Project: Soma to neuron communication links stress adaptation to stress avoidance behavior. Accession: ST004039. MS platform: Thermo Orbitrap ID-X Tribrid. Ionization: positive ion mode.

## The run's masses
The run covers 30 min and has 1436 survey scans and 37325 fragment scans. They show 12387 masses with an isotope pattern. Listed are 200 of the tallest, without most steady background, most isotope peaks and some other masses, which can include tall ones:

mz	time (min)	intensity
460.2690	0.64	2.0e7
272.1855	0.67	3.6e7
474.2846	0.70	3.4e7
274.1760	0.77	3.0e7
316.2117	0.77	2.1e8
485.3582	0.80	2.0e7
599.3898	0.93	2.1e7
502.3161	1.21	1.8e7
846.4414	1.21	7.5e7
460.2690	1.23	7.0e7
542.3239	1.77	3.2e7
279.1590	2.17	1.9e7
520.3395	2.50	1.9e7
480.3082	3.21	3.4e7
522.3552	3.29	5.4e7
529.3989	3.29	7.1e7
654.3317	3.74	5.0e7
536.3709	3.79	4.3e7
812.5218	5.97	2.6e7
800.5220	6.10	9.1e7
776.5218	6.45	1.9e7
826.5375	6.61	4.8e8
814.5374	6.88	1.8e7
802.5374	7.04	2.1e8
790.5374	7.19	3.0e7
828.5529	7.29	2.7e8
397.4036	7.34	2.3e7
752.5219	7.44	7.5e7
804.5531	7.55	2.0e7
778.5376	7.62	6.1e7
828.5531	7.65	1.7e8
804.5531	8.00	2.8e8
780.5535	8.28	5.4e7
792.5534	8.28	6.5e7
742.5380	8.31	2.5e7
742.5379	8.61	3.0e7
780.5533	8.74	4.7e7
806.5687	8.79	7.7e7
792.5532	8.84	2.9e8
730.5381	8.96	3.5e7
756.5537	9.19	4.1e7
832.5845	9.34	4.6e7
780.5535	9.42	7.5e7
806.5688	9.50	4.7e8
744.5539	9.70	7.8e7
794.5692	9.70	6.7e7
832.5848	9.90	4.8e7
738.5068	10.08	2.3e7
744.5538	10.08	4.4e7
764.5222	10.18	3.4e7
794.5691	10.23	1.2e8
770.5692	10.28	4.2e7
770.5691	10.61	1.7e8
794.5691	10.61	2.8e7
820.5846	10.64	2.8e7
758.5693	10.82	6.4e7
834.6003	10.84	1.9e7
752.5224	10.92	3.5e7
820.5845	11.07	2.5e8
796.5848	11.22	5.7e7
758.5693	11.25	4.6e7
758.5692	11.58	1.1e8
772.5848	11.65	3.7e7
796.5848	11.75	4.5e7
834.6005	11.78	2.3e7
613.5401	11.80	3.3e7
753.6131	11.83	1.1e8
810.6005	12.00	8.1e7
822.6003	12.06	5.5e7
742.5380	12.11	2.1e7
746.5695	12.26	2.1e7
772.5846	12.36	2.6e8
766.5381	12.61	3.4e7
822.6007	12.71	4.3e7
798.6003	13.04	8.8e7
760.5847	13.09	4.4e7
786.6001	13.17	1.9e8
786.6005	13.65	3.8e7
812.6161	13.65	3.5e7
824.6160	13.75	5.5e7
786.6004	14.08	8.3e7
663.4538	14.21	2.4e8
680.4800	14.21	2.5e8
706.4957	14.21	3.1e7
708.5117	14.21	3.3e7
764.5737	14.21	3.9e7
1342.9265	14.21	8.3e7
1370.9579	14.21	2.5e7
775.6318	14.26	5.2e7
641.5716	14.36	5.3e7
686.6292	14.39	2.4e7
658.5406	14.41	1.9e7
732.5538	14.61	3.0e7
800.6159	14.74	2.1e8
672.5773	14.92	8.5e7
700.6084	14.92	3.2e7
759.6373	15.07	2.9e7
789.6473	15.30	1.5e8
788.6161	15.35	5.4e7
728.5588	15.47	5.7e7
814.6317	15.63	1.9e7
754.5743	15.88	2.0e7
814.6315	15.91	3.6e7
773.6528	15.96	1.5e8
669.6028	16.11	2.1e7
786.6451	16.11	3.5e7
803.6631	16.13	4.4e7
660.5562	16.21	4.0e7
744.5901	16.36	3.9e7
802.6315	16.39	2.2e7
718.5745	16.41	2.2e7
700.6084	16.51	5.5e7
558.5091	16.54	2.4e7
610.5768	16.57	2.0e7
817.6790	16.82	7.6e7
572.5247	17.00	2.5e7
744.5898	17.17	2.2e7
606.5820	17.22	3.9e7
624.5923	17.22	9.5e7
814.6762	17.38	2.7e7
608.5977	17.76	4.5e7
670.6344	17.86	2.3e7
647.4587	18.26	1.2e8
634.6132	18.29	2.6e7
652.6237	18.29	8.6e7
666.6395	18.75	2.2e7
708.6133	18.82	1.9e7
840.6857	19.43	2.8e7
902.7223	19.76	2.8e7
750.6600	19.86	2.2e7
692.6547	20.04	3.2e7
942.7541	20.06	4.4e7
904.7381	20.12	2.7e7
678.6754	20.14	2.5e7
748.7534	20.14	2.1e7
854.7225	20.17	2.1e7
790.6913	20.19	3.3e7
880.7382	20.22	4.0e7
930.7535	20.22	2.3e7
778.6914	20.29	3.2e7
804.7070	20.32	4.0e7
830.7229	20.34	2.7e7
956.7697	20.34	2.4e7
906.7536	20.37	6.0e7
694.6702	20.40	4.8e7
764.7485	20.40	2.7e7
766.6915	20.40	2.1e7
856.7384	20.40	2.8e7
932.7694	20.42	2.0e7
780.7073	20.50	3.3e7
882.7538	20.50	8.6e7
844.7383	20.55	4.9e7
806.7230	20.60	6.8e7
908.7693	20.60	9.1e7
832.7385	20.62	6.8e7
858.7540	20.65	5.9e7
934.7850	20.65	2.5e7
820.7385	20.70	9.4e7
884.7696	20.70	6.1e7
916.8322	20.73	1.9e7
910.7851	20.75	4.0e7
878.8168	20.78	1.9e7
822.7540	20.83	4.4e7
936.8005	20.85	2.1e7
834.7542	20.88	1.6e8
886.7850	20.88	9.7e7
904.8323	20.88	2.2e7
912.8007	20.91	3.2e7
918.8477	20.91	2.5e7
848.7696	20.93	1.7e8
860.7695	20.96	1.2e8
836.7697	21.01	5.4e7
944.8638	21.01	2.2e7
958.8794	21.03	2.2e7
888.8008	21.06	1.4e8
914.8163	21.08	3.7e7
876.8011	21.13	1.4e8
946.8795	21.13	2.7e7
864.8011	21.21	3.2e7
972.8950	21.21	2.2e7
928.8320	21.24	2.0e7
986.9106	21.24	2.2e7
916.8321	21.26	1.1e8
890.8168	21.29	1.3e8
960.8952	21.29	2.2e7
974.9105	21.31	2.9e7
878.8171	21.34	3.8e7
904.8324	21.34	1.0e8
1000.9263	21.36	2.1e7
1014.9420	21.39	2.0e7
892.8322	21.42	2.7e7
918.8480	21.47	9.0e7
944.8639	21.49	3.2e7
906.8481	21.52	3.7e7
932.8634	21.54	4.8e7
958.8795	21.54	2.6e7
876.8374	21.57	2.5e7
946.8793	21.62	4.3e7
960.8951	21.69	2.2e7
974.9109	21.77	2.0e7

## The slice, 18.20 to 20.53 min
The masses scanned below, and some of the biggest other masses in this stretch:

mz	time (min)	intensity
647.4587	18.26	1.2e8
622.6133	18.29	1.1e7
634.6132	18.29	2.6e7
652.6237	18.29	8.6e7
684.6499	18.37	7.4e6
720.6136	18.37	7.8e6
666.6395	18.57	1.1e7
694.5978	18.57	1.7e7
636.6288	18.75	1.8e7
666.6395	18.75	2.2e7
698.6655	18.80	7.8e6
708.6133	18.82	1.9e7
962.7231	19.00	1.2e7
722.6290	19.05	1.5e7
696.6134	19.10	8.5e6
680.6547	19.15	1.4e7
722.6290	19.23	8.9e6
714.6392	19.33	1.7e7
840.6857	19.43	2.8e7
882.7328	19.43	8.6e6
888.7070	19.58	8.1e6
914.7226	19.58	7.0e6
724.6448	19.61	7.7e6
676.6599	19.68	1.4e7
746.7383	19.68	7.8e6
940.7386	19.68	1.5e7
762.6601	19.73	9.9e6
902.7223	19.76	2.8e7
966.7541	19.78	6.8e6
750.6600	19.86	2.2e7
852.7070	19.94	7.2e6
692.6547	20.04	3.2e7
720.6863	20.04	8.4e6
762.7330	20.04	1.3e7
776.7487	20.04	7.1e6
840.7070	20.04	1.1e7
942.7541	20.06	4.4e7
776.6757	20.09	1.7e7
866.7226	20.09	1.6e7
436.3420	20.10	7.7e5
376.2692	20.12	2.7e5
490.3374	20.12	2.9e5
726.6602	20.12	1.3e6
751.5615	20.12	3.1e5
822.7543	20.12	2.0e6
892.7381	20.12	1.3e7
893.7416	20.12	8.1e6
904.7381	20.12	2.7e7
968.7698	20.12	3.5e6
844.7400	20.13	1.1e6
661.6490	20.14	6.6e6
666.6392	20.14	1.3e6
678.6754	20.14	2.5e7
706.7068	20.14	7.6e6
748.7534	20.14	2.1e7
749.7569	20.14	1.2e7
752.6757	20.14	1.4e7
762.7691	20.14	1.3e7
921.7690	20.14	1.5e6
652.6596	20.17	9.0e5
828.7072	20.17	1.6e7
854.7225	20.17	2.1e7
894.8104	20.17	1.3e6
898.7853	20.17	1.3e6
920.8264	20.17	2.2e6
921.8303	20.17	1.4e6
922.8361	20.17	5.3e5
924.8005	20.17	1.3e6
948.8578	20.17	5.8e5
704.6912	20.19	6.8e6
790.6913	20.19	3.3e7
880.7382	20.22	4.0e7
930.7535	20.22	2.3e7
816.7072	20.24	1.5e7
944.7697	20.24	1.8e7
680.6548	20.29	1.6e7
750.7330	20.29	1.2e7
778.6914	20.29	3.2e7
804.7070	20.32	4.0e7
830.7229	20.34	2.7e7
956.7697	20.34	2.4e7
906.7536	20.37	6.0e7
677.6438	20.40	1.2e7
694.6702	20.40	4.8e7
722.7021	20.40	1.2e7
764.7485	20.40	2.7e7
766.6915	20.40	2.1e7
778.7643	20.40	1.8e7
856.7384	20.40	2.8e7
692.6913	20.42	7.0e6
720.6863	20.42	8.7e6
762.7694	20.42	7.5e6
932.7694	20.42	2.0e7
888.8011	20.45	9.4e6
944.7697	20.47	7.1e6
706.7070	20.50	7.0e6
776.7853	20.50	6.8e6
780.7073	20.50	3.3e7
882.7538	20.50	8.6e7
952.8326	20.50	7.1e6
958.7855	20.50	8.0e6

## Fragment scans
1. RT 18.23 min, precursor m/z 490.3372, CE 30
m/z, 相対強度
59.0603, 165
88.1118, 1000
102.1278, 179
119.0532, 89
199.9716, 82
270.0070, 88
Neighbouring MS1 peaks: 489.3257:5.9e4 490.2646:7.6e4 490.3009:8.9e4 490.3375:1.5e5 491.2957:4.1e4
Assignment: Low-mass fragments fit 102.1278 C6H16N+, 88.1118 C5H14N+, 59.0603 C2H7N2+. Formula: undetermined. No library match. The spectrum may be mixed.

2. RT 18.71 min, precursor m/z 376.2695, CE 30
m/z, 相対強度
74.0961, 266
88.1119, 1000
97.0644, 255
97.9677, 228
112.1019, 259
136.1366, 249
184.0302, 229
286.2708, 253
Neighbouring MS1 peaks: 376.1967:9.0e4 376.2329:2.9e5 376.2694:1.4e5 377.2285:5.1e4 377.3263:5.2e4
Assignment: Best ion formula, uncertain: C19H38NO6+. A better scan would help confirm this. (p = 0.88) The spectrum may be mixed.
Peak assignments:
74.0961 C4H12N+
88.1119 C5H14N+
97.0644 C6H9O+

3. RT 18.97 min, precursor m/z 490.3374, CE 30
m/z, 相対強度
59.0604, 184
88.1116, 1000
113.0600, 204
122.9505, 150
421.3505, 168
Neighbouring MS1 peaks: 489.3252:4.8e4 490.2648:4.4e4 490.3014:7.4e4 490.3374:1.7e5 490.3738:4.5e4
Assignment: Low-mass fragments fit 88.1116 C5H14N+, 59.0604 C2H7N2+. Formula: undetermined. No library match.

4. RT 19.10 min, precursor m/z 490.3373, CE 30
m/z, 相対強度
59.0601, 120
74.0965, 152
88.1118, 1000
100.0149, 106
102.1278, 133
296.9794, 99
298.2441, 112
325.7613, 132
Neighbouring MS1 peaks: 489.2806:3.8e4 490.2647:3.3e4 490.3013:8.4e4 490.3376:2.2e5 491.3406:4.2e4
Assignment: Candidate ion formulas, none certain: C25H48NO8+ 0.56. If C25H48NO8+: fragment formulas: 102.1278 C6H16N+, 88.1118 C5H14N+, 74.0965 C4H12N+. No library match.

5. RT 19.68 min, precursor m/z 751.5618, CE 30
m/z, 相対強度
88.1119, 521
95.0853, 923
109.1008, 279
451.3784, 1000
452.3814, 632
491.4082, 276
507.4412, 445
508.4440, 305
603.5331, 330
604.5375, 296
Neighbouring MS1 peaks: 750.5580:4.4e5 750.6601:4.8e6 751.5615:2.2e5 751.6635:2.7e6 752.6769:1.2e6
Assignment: Low-mass fragments fit 109.1008 C8H13+, 95.0853 C7H11+, 88.1119 C5H14N+. Formula: undetermined. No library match. The spectrum may be mixed.

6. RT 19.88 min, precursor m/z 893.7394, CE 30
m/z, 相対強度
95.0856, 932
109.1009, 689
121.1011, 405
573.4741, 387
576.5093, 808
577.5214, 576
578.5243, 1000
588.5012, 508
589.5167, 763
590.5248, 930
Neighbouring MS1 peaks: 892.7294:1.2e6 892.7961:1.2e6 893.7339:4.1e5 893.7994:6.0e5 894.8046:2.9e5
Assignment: Composition C57H98NO6+; not identified further. (p = 0.90) Class: Glycerolipids. The selected precursor is its M+1 isotope peak. The spectrum may be mixed.

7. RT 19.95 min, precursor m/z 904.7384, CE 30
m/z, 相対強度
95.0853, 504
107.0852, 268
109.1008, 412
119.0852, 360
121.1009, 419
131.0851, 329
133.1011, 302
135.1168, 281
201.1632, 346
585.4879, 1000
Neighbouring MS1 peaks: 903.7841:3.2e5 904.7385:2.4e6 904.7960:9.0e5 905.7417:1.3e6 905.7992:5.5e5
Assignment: Best ion formula, uncertain: C58H98NO6+.
Peak assignments:
95.0853 C7H11+
107.0852 C8H11+
109.1008 C8H13+
119.0852 C9H11+
121.1009 C9H13+
131.0851 C10H11+
133.1011 C10H13+
135.1168 C10H15+
201.1632 C15H21+
585.4879 C38H65O4+

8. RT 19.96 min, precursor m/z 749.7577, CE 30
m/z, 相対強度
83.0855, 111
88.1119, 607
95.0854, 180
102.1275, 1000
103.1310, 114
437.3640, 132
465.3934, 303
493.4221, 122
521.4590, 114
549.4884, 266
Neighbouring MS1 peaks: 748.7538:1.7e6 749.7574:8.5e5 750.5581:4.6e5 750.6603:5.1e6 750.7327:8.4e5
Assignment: Best ion formula, uncertain: C49H98NO3+. The selected precursor is its M+1 isotope peak. (p = 0.70)

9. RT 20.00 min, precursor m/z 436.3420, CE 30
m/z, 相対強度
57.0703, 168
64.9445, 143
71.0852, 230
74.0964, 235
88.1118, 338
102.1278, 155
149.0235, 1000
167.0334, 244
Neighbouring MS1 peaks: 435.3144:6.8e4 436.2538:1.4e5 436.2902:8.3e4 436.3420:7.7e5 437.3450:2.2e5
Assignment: Composition C26H46NO4+; not identified further. (p = 1.00). Class: Benzene and substituted derivatives.
Peak assignments:
57.0703 C4H9+
71.0852 C5H11+
149.0235 C8H5O3+
167.0334 C8H7O4+

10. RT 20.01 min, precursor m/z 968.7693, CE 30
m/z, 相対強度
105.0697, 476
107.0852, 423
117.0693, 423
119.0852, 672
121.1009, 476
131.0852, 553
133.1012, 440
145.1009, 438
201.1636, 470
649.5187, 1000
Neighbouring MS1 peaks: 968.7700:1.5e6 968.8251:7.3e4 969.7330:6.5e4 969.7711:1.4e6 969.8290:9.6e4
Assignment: Composition C63H102NO6+; not identified further. (p = 1.00). Class: Glycerolipids.
Peak assignments:
105.0697 C8H9+
107.0852 C8H11+
117.0693 C9H9+
119.0852 C9H11+
121.1009 C9H13+
131.0852 C10H11+
133.1012 C10H13+
145.1009 C11H13+
201.1636 C15H21+
649.5187 C43H69O4+

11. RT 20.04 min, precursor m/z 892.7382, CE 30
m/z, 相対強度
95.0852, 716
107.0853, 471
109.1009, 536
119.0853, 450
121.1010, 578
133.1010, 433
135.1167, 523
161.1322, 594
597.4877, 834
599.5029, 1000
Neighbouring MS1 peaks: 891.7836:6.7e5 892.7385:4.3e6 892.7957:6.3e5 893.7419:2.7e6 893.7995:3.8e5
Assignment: Composition C57H98NO6+; not identified further. (p = 1.00). Class: Glycerolipids.
Peak assignments:
95.0852 C7H11+
107.0853 C8H11+
109.1009 C8H13+
119.0853 C9H11+
121.1010 C9H13+
133.1010 C10H13+
135.1167 C10H15+
161.1322 C12H17+
597.4877 C39H65O4+
599.5029 C39H67O4+

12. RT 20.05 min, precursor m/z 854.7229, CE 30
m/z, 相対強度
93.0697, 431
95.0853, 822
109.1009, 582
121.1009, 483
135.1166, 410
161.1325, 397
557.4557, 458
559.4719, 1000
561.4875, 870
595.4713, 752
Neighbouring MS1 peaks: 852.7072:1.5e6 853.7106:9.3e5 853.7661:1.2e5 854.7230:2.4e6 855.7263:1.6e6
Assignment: Level 3: TG 51:6 | C54H92O6 | [M+NH4]+. Sum composition; the individual chains are not resolved.
Peak assignments:
93.0697 C7H9+
95.0853 C7H11+
109.1009 C8H13+
121.1009 C9H13+
135.1166 C10H15+
161.1325 C12H17+
557.4557 C36H61O4+
559.4719 C36H63O4+
561.4875 C36H65O4+
595.4713 C39H63O4+

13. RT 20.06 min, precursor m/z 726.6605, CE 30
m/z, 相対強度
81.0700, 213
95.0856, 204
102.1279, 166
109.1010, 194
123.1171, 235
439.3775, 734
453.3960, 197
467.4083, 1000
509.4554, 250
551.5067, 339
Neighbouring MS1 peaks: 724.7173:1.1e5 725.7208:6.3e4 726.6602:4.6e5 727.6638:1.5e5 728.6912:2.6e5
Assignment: Composition C44H88NO6+; not identified further. (p = 1.00). Class: Glycerolipids.
Peak assignments:
81.0700 C6H9+
95.0856 C7H11+
109.1010 C8H13+
123.1171 C9H15+
439.3775 C27H51O4+
467.4083 C29H55O4+
509.4554 C32H61O4+

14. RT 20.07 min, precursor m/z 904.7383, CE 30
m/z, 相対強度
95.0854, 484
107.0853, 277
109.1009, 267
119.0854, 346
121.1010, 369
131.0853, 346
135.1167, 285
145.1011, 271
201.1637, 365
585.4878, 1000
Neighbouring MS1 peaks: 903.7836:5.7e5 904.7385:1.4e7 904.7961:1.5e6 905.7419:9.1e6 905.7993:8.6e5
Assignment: Best ion formula, uncertain: C58H98NO6+.
Peak assignments:
95.0854 C7H11+
107.0853 C8H11+
109.1009 C8H13+
119.0854 C9H11+
121.1010 C9H13+
131.0853 C10H11+
135.1167 C10H15+
145.1011 C11H13+
201.1637 C15H21+
585.4878 C38H65O4+

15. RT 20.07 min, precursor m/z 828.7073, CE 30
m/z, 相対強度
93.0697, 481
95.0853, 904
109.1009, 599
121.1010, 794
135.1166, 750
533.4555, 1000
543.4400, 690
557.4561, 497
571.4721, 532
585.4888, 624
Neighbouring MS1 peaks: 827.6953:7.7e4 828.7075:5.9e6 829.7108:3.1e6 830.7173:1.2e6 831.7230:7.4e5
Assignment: Composition C52H94NO6+; not identified further. (p = 1.00). Class: Glycerolipids.
Peak assignments:
93.0697 C7H9+
95.0853 C7H11+
109.1009 C8H13+
121.1010 C9H13+
135.1166 C10H15+
533.4555 C34H61O4+
543.4400 C35H59O4+
557.4561 C36H61O4+
571.4721 C37H63O4+

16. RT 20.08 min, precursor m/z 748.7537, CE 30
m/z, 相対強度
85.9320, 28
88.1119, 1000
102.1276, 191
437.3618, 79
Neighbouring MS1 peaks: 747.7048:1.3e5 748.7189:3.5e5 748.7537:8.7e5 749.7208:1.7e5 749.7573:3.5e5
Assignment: Best ion formula, uncertain: C49H98NO3+. (p = 0.73).
Peak assignments:
88.1119 C5H14N+
102.1276 C6H16N+

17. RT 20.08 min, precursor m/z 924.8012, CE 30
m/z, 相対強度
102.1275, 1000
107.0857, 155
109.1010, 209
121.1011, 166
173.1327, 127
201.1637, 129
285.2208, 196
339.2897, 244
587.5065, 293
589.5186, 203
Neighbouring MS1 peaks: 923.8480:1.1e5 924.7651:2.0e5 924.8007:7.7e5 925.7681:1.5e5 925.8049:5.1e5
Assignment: Composition C59H106NO6+; not identified further. (p = 0.94). Class: Glycerolipids.
Peak assignments:
107.0857 C8H11+
109.1010 C8H13+
121.1011 C9H13+
173.1327 C13H17+
201.1637 C15H21+
285.2208 C20H29O+
339.2897 C21H39O3+
589.5186 C38H69O4+

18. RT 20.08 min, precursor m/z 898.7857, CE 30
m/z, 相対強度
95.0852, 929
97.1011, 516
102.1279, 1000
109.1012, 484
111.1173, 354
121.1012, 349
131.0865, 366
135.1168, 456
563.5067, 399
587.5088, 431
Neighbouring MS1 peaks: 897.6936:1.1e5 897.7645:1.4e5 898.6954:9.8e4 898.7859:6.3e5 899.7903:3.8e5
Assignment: Composition C57H104NO6+; not identified further. (p = 1.00). Class: Glycerolipids.
Peak assignments:
95.0852 C7H11+
97.1011 C7H13+
109.1012 C8H13+
111.1173 C8H15+
121.1012 C9H13+
135.1168 C10H15+
563.5067 C39H65NO+•

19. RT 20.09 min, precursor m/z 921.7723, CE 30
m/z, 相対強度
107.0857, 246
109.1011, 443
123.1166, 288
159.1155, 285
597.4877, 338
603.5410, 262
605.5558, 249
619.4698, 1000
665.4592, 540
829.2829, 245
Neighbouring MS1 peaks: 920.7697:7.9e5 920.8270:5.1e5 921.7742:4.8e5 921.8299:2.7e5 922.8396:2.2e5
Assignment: Composition C59H102NO6+; not identified further. (p = 0.96) Class: Glycerolipids. The selected precursor is its M+1 isotope peak.

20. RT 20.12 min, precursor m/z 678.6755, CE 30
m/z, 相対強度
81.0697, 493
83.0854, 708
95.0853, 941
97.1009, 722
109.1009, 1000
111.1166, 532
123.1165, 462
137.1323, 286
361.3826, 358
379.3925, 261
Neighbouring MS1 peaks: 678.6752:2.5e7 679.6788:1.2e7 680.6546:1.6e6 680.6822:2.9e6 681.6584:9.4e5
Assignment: Composition C44H88NO3+; not identified further. (p = 1.00).
Peak assignments:
81.0697 C6H9+
83.0854 C6H11+
95.0853 C7H11+
97.1009 C7H13+
109.1009 C8H13+
111.1166 C8H15+
123.1165 C9H15+
137.1323 C10H17+
361.3826 C26H49+
379.3925 C26H51O+

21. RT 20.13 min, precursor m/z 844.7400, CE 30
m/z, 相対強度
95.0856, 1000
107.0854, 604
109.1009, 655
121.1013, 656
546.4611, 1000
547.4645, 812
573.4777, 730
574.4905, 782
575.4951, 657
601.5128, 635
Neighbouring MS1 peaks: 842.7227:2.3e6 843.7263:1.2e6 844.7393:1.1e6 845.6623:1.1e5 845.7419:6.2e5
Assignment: Best ion formula, uncertain: C53H98NO6+.

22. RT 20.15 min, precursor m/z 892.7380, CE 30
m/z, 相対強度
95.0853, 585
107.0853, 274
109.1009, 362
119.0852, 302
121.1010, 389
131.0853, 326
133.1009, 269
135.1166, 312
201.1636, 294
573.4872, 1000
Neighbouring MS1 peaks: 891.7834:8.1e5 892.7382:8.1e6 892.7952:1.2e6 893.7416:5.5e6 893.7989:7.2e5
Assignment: Level 3: TG 54:8 | C57H94O6 | [M+NH4]+.
Peak assignments:
95.0853 C7H11+
107.0853 C8H11+
109.1009 C8H13+
119.0852 C9H11+
121.1010 C9H13+
131.0853 C10H11+
133.1009 C10H13+
135.1166 C10H15+
201.1636 C15H21+
573.4872 C37H65O4+

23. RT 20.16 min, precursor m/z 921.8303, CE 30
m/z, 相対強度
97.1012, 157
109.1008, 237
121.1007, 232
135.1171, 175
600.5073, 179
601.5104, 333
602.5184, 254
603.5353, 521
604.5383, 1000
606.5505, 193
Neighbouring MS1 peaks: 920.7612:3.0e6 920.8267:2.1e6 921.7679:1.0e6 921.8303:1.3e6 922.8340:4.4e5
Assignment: Low-mass fragments fit 121.1007 C9H13+, 109.1008 C8H13+, 97.1012 C7H13+. Formula: undetermined. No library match.

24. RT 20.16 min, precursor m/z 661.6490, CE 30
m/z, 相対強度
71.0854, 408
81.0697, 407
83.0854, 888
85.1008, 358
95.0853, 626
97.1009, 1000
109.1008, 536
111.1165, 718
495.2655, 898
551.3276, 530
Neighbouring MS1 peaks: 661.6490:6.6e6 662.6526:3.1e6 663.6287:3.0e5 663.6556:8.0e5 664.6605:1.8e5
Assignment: Best ion formula, uncertain: C44H85O3+. This ion alone may not settle the call. (p = 0.90).
Peak assignments:
71.0854 C5H11+
81.0697 C6H9+
83.0854 C6H11+
85.1008 C6H13+
95.0853 C7H11+
97.1009 C7H13+
109.1008 C8H13+
111.1165 C8H15+

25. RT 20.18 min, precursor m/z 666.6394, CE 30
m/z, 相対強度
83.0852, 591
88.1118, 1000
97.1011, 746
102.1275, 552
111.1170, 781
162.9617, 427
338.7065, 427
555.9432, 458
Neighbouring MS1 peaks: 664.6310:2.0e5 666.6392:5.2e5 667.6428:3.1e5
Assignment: Best ion formula, uncertain: C42H84NO4+. (p = 0.89).
Peak assignments:
83.0852 C6H11+
97.1011 C7H13+
111.1170 C8H15+

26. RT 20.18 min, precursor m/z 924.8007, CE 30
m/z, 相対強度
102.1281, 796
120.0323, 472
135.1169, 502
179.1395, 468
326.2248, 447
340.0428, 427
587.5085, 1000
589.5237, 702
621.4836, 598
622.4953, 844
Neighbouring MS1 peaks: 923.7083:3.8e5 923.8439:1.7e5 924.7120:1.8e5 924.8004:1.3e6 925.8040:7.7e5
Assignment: Best ion formula, uncertain: C59H106NO6+.

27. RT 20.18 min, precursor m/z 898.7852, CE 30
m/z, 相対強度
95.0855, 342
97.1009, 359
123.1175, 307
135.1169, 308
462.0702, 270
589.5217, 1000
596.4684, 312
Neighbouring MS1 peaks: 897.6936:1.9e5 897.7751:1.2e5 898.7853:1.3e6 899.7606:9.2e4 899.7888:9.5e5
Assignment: Composition C57H104NO6+; not identified further. A better scan would help confirm this.

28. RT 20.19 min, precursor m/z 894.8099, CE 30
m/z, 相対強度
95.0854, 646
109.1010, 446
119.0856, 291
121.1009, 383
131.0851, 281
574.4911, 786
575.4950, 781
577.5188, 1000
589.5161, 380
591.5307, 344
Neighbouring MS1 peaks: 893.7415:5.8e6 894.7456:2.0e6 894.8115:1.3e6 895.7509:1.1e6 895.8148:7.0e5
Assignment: Best ion formula, uncertain: C55H108NO7+. The spectrum may be mixed.
Peak assignments:
95.0854 C7H11+
109.1010 C8H13+
119.0856 C9H11+
121.1009 C9H13+
131.0851 C10H11+
577.5188 C37H69O4+

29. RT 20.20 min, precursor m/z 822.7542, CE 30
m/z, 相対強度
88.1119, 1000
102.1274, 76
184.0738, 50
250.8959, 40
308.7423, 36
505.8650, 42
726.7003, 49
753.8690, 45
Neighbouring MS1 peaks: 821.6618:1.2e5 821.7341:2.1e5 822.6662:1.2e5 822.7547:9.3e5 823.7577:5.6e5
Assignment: Best ion formula, uncertain: C51H100NO6+. (p = 0.71)

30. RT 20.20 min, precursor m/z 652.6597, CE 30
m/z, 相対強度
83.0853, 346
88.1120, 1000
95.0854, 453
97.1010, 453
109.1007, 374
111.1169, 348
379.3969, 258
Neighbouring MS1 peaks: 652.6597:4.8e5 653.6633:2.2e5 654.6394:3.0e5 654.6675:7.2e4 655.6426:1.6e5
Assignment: Composition C42H86NO3+; not identified further. (p = 0.96).
Peak assignments:
83.0853 C6H11+
95.0854 C7H11+
97.1010 C7H13+
109.1007 C8H13+
111.1169 C8H15+

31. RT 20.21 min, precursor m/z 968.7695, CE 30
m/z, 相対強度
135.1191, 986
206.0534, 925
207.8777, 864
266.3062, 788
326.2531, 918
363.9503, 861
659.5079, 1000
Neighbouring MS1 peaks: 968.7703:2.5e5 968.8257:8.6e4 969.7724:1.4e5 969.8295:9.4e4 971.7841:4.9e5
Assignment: Composition C63H102NO6+; not identified further. A better scan would help confirm this. Some main peaks are unassigned, so the spectrum may be mixed.

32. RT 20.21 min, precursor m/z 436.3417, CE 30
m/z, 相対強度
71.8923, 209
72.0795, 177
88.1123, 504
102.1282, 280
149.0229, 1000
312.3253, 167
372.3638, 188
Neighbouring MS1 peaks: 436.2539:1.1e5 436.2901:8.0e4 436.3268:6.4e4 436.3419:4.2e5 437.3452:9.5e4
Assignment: Best ion formula, uncertain: C26H46NO4+. A better scan would help confirm this. (p = 0.88).
Peak assignments:
149.0229 C8H5O3+
312.3253 C20H42NO+ (loss of C6H4O3)

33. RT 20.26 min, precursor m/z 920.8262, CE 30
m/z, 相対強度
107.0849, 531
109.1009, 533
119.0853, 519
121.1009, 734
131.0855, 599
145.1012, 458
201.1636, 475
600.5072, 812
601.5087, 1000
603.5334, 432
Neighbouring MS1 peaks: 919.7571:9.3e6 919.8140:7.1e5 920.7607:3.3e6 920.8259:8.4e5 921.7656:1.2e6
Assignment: Low-mass fragments fit 145.1012 C11H13+, 131.0855 C10H11+, 121.1009 C9H13+, 119.0853 C9H11+, 109.1009 C8H13+, 107.0849 C8H11+. Formula: undetermined. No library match. The spectrum may be mixed.

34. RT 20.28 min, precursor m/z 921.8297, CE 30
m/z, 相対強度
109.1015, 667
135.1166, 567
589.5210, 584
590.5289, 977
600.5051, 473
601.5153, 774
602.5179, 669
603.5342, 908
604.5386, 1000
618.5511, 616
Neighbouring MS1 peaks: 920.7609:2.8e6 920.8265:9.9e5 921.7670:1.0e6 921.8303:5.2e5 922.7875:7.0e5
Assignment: Low-mass fragments fit 135.1166 C10H15+. Formula: undetermined. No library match. The spectrum may be mixed.

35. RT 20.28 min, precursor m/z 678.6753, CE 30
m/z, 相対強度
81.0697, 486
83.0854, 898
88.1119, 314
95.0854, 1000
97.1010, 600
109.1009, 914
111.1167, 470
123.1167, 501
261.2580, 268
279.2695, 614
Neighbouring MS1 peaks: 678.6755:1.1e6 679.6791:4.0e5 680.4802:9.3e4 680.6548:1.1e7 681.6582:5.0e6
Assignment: Best ion formula, uncertain: C44H88NO3+. (p = 0.81).
Peak assignments:
81.0697 C6H9+
83.0854 C6H11+
95.0854 C7H11+
97.1010 C7H13+
109.1009 C8H13+
111.1167 C8H15+
123.1167 C9H15+
261.2580 C19H33+

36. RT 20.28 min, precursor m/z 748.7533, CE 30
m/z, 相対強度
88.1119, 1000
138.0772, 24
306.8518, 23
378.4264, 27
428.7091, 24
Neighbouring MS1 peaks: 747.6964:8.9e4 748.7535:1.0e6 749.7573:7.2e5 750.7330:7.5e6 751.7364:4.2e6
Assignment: Best ion formula, uncertain: C49H98NO3+. A better scan would help confirm this. (p = 0.70).
Peak assignments:
88.1119 C5H14N+

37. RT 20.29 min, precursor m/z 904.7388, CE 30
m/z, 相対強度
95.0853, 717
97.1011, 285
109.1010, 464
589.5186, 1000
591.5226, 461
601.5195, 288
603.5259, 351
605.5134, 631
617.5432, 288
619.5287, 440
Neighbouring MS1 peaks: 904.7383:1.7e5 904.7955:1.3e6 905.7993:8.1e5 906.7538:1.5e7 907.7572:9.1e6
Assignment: Best ion formula, uncertain: C58H98NO6+. (p = 0.76) The spectrum may be mixed.
Peak assignments:
95.0853 C7H11+
97.1011 C7H13+
109.1010 C8H13+
589.5186 C38H69O4+
591.5226 C37H69NO4+•
601.5195 C39H69O4+
605.5134 C38H69O5+
619.5287 C39H71O5+

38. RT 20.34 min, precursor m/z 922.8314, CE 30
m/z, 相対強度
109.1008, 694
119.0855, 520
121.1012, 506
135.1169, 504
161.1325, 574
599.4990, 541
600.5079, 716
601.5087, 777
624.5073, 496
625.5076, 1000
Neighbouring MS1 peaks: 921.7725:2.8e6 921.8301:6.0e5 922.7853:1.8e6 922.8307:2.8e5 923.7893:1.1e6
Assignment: Low-mass fragments fit 161.1325 C12H17+, 135.1169 C10H15+, 121.1012 C9H13+, 119.0855 C9H11+, 109.1008 C8H13+. Formula: undetermined. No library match. The spectrum may be mixed.

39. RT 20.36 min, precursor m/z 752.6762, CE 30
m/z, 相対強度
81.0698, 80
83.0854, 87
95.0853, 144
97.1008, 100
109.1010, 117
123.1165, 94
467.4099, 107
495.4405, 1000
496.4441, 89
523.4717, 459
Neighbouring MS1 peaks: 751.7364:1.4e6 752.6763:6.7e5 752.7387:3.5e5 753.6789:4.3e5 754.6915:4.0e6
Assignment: Best ion formula, uncertain: C46H90NO6+.
Peak assignments:
81.0698 C6H9+
83.0854 C6H11+
95.0853 C7H11+
97.1008 C7H13+
109.1010 C8H13+
123.1165 C9H15+
467.4099 C29H55O4+
495.4405 C31H59O4+
523.4717 C33H63O4+

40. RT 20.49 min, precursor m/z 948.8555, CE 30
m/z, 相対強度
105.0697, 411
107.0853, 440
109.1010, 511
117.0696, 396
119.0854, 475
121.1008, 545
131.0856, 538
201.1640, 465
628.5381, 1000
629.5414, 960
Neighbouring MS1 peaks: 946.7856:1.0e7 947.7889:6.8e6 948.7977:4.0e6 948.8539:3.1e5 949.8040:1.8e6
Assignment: Low-mass fragments fit 131.0856 C10H11+, 121.1008 C9H13+, 119.0854 C9H11+, 117.0696 C9H9+, 109.1010 C8H13+, 107.0853 C8H11+, 105.0697 C8H9+. Formula: undetermined. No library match. The spectrum may be mixed.

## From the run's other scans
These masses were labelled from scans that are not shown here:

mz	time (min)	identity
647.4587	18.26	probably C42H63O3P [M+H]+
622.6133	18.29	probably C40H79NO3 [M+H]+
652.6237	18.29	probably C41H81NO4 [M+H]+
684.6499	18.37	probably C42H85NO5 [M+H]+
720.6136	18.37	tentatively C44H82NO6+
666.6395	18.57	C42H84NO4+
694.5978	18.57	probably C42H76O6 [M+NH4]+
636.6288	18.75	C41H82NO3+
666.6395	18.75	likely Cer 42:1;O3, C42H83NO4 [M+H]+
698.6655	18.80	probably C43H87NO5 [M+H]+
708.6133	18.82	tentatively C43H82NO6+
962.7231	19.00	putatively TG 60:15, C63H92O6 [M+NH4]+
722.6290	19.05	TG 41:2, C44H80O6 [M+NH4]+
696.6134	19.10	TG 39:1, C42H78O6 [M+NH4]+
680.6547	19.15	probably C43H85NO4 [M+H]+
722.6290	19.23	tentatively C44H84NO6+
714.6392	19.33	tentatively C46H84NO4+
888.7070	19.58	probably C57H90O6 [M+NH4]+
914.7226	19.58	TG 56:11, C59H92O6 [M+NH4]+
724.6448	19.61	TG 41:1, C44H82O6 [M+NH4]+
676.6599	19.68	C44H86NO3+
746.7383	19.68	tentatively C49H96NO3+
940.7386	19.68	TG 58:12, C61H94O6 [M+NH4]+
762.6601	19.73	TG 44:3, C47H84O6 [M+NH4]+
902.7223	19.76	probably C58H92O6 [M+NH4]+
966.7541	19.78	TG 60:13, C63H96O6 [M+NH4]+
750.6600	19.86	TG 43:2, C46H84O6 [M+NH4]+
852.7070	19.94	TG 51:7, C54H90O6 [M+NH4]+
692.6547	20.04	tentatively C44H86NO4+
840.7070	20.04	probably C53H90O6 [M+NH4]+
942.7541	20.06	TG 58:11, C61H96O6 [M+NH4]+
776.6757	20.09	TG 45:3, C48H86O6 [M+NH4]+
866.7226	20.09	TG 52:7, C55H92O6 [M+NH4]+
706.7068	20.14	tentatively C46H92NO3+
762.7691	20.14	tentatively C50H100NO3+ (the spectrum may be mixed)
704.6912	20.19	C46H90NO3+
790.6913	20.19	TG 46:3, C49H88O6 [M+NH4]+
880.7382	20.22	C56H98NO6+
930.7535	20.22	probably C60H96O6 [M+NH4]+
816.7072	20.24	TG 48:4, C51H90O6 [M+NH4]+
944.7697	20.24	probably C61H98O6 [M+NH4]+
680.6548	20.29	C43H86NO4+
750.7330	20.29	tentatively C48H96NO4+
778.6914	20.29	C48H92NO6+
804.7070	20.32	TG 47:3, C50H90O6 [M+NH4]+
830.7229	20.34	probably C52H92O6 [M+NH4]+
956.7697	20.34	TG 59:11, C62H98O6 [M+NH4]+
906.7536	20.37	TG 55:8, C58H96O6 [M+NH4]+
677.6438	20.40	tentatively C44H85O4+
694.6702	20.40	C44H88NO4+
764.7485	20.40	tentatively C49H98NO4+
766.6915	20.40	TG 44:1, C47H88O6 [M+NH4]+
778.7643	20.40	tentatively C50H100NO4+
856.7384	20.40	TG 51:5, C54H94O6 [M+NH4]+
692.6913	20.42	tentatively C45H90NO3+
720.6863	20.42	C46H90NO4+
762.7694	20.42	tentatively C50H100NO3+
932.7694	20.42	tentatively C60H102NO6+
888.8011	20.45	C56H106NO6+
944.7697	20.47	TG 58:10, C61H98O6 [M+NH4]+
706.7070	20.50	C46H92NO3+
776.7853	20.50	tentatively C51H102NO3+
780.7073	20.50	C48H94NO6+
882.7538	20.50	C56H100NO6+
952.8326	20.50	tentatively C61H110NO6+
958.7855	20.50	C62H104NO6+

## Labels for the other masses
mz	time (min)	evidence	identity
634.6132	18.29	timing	probably [M+H-H2O]+ of the molecule that gives 652.6237 (C41H81NO4)
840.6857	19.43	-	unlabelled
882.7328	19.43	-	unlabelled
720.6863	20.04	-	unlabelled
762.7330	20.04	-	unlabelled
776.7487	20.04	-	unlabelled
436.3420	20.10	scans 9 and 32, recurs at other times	C26H46NO4+ (perhaps background, or a peak's tail)
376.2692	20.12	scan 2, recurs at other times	tentatively C19H38NO6+ (the spectrum may be mixed) (perhaps background, or a peak's tail)
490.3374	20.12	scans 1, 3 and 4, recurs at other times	unlabelled (perhaps background, or a peak's tail)
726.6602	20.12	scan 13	C44H88NO6+
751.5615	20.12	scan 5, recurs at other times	unlabelled (perhaps background, or a peak's tail)
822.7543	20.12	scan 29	tentatively C51H100NO6+
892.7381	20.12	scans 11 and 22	TG 54:8, C57H94O6 [M+NH4]+
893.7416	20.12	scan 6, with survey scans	probably an isotope peak of 892.7381
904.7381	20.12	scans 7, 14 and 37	tentatively C58H98NO6+
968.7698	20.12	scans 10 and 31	C63H102NO6+
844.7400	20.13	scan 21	tentatively C53H98NO6+
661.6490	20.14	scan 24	tentatively C44H85O3+
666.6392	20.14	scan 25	tentatively C42H84NO4+
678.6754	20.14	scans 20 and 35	C44H88NO3+
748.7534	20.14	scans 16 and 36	tentatively C49H98NO3+
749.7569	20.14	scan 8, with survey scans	probably an isotope peak of 748.7534
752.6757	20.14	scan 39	tentatively C46H90NO6+
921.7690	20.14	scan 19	perhaps an isotope peak of C59H102NO6+
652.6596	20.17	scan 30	C42H86NO3+
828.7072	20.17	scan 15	C52H94NO6+
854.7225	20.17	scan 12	TG 51:6, C54H92O6 [M+NH4]+
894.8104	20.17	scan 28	tentatively C55H108NO7+ (the spectrum may be mixed)
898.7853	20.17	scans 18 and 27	C57H104NO6+
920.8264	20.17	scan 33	unlabelled
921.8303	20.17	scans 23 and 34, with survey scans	probably an isotope peak of 920.8264
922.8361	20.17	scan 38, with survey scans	probably an isotope peak of 920.8264
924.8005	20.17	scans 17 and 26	C59H106NO6+
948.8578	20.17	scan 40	unlabelled
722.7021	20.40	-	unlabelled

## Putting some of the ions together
- At 18.29 min, 2 masses probably come from one molecule, C41H81NO4: 652.6237 [M+H]+ and 634.6132 [M+H-H2O]+.